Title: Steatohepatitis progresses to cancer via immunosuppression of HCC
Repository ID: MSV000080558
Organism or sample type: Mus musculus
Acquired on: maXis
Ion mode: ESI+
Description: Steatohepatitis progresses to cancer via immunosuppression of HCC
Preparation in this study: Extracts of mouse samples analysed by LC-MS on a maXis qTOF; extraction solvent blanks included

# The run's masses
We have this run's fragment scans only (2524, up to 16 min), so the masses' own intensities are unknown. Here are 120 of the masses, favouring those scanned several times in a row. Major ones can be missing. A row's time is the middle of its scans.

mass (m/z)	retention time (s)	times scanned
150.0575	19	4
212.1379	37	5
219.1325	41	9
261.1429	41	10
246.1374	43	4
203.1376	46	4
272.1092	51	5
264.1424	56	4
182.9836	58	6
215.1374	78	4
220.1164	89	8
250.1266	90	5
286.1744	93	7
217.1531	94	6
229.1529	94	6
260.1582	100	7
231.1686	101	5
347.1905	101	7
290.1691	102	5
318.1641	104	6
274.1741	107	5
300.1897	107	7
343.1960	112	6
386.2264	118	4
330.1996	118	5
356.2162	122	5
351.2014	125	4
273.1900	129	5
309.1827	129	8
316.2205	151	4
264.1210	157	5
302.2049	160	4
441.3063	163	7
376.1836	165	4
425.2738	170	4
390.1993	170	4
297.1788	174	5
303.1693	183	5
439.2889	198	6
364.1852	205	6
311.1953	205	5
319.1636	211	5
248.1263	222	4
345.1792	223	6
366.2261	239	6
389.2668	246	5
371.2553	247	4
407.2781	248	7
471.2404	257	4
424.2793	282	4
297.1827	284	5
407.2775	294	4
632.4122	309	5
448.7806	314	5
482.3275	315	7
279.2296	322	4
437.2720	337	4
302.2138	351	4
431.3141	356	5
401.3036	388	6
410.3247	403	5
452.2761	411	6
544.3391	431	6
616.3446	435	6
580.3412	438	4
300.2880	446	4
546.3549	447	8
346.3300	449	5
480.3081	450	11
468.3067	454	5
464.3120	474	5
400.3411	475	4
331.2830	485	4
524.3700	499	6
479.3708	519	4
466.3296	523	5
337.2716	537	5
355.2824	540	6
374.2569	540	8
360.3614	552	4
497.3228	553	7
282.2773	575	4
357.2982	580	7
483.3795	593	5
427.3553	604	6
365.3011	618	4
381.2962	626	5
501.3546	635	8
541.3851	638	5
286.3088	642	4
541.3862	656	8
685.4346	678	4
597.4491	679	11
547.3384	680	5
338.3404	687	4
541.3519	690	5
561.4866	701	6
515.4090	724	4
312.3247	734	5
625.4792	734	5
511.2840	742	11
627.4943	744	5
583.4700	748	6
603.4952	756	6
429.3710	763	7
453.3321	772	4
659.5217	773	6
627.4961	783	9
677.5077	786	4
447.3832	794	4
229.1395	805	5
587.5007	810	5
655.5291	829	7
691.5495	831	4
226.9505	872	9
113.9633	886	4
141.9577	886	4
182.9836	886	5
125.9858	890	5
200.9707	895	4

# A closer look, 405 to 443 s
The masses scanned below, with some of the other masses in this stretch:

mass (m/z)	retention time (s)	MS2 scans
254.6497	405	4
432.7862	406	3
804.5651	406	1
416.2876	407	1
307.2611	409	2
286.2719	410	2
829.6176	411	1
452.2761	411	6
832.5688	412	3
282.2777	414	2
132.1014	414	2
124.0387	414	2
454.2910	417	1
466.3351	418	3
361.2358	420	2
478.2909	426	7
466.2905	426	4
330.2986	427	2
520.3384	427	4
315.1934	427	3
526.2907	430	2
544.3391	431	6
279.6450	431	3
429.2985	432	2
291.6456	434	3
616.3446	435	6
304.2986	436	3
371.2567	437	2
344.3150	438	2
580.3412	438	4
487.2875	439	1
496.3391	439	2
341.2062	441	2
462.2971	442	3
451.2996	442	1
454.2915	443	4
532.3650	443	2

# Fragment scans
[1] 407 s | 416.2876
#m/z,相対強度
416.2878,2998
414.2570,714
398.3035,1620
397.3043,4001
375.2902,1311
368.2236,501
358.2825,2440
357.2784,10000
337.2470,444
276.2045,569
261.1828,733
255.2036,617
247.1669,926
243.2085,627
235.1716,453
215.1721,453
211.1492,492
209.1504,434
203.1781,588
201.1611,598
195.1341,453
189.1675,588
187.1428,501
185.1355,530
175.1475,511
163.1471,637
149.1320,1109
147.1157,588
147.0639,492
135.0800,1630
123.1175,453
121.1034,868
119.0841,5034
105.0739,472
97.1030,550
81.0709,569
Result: Small ions: 163.1471 C12H19+, 149.1320 C11H17+, 147.1157 C11H15+. No formula scored well. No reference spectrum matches.

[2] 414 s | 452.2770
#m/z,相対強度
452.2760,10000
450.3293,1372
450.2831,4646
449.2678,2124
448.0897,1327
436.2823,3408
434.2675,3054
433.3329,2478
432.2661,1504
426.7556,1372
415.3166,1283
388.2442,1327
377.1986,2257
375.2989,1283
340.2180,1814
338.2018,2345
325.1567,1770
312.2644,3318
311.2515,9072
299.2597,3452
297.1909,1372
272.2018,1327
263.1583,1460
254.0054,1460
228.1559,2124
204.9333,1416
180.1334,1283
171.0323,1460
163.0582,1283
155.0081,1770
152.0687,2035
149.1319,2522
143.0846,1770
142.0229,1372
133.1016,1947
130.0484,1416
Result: The ion is C21H43NO7P+. A better scan would help confirm this.

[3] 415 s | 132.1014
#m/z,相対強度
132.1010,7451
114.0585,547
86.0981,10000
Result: The ion is C6H14NO2+. A better scan would help confirm this.

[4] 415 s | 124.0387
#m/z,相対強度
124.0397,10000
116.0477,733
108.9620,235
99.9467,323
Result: Tentative composition C6H6NO2+.

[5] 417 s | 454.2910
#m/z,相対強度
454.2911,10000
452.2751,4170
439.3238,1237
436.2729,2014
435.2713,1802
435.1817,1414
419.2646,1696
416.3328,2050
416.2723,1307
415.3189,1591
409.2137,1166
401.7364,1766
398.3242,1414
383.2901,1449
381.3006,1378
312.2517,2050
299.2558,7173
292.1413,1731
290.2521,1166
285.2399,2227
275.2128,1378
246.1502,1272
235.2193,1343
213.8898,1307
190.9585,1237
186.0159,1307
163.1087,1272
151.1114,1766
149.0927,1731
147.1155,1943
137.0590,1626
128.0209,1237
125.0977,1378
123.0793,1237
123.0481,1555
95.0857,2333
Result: Small ions: 147.1155 C11H15+, 95.0857 C7H11+. Candidate ion formulas, none certain: C21H45NO7P+ 0.10. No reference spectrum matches.

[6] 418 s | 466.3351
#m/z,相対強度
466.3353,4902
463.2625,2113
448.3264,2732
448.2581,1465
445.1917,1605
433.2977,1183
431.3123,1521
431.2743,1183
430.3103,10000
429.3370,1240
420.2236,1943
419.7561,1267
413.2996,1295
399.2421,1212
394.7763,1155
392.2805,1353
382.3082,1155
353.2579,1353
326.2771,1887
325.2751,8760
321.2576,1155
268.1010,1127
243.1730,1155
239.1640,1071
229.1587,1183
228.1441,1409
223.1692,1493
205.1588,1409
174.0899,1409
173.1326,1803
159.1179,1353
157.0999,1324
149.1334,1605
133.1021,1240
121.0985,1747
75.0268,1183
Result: Tentative composition C27H48NO3S+. A better scan would help confirm this.

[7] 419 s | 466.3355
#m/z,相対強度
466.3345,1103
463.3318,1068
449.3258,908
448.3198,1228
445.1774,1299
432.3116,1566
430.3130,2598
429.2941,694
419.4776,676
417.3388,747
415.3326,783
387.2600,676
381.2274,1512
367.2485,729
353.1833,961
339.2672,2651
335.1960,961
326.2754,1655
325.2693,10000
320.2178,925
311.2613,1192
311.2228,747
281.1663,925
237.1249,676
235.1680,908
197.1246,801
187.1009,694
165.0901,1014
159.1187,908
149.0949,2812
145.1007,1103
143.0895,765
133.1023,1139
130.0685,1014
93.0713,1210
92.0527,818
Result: Tentative composition C27H48NO3S+. A better scan would help confirm this.

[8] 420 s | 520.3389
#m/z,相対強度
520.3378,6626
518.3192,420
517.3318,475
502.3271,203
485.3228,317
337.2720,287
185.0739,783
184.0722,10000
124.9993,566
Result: Probably LPC 18:2, C26H50NO7P, as [M+H]+. Confidence 0.83.
Peak formulas, by exact mass: 124.9993 C2H6O4P+ | 184.0722 C5H15NO4P+ | 520.3378 C26H51NO7P+ precursor

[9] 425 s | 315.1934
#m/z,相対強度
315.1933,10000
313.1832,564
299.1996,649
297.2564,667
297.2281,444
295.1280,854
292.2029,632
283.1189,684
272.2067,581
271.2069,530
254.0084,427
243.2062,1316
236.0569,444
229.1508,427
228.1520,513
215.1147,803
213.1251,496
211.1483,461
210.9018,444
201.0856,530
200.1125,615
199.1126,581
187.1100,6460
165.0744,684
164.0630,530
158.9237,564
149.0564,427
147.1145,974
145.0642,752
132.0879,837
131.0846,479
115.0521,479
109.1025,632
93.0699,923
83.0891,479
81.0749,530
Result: Likely formula C20H26O3 ([M+H]+, ion C20H27O3+). Confidence 0.83.
Peak formulas, by exact mass: 93.0699 C7H9+ | 131.0846 C10H11+ | 145.0642 C10H9O+ | 187.1100 C13H15O+ | 211.1483 C16H19+ | 213.1251 C15H17O+ | 315.1933 C20H27O3+ precursor
Possible structures for C20H26O3 [M+H]+ (probability): 37% CC(C)c1ccc2c(c1)C(=O)CC1C(C)(C(=O)O)CCCC21C | 3% Cc1cc(C)c(C2C(=O)CC(CC3CCOC3C)C2=O)c(C)c1 | 60% none of these

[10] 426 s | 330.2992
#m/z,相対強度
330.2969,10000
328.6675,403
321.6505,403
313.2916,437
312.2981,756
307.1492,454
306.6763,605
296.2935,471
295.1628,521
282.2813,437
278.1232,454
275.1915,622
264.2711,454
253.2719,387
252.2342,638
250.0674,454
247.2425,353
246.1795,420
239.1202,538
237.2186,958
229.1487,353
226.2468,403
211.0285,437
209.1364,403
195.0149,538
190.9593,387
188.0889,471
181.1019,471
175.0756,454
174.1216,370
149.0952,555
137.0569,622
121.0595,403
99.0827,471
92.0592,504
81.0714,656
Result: Tentative composition C19H40NO3+.

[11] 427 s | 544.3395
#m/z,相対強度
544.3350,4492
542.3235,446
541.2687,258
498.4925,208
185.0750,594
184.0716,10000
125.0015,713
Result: Tentatively the lipid LPC 20:4 (C28H50NO7P, [M+H]+). Confidence 0.51.
Peak formulas, by exact mass: 184.0716 C5H15NO4P+ | 544.3350 C28H51NO7P+ precursor

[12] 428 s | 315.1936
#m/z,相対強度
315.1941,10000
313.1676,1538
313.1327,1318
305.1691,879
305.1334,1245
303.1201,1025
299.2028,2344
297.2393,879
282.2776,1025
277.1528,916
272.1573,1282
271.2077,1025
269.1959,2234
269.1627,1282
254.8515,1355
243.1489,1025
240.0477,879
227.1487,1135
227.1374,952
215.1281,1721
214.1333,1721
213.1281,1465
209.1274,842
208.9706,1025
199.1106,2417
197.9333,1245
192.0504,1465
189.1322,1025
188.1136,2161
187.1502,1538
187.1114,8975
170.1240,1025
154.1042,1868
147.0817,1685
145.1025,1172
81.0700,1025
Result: Likely CC(C)c1ccc2c(c1)C(=O)CC1C(C)(C(=O)O)CCCC21C or a close isomer (C20H26O3, [M+H]+).

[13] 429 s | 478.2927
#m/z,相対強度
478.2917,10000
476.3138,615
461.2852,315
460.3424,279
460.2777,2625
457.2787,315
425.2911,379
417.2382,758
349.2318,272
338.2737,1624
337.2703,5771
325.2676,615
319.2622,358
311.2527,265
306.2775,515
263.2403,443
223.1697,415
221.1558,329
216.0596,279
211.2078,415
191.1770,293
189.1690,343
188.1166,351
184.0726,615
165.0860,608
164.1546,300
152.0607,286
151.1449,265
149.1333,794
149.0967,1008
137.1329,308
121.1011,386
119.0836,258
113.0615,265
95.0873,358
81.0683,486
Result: Tentative composition C23H45NO7P+. Confidence 0.87.
Peak formulas, by exact mass: 81.0683 C6H9+ | 121.1011 C9H13+ | 137.1329 C10H17+ | 184.0726 C5H15NO4P+ | 223.1697 C14H23O2+ | 306.2775 C20H36NO+ | 319.2622 C21H35O2+ | 337.2703 C21H37O3+ | 417.2382 C21H38O6P+ loss of C2H7NO | 460.2777 C23H43NO6P+ loss of H2O | 478.2917 C23H45NO7P+ precursor

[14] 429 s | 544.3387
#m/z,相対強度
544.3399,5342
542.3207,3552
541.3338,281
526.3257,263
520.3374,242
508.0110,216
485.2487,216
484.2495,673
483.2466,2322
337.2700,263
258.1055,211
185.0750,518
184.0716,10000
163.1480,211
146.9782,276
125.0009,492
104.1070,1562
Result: Probably LPC 20:4, C28H50NO7P, as [M+H]+. Confidence 0.71.
Peak formulas, by exact mass: 104.1070 C5H14NO+ | 184.0716 C5H15NO4P+ | 544.3399 C28H51NO7P+ precursor

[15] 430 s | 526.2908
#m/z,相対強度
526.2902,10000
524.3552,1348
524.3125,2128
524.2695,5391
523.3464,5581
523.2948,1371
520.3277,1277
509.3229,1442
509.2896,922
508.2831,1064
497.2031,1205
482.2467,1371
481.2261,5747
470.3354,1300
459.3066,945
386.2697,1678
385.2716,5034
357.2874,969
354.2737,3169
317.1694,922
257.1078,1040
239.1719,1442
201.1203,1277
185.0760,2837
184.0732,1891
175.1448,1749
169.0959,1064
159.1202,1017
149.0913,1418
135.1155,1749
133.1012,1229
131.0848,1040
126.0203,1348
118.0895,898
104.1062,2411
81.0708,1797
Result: The ion is C27H45NO7P+. A better scan would help confirm this.

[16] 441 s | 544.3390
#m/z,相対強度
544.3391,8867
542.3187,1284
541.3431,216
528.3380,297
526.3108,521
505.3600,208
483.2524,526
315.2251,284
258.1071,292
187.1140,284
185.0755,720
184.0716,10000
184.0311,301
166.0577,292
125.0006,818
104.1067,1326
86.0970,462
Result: LPC 20:4, C28H50NO7P, [M+H]+; lysophosphatidylcholine by its class-specific fragments. Double-bond position and branching are not determined.
Peak formulas, by exact mass: 86.0970 C5H12N+ | 104.1067 C5H14NO+ | 184.0716 C5H15NO4P+ | 544.3391 C28H51NO7P+ precursor

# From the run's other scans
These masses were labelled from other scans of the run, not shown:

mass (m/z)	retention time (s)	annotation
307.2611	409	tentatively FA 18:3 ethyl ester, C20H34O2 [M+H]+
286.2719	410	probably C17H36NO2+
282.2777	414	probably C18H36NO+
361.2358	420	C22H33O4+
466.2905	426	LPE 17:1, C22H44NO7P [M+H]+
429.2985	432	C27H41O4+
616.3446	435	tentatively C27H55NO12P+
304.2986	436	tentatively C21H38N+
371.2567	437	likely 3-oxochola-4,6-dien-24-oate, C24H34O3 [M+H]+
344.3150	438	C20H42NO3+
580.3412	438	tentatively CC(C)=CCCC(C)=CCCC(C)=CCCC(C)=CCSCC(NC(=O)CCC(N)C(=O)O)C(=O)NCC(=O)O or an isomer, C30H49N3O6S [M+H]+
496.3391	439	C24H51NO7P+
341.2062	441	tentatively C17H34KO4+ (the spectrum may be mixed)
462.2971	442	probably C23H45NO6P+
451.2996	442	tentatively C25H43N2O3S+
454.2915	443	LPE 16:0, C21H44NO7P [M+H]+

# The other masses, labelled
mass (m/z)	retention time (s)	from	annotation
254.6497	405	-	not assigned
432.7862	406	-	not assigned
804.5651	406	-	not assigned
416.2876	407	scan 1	not assigned
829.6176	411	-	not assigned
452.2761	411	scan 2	probably C21H43NO7P+
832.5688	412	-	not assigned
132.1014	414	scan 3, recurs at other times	probably C6H14NO2+ (perhaps background, or a peak's tail)
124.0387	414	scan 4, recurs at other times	tentatively C6H6NO2+ (perhaps background, or a peak's tail)
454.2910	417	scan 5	not assigned
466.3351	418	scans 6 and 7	tentatively C27H48NO3S+
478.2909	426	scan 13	tentatively C23H45NO7P+
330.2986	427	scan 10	tentatively C19H40NO3+
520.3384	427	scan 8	likely LPC 18:2, C26H50NO7P [M+H]+
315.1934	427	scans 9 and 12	likely CC(C)c1ccc2c(c1)C(=O)CC1C(C)(C(=O)O)CCCC21C or an isomer, C20H26O3 [M+H]+
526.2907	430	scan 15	probably C27H45NO7P+
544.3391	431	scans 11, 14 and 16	likely LPC 20:4, C28H50NO7P [M+H]+
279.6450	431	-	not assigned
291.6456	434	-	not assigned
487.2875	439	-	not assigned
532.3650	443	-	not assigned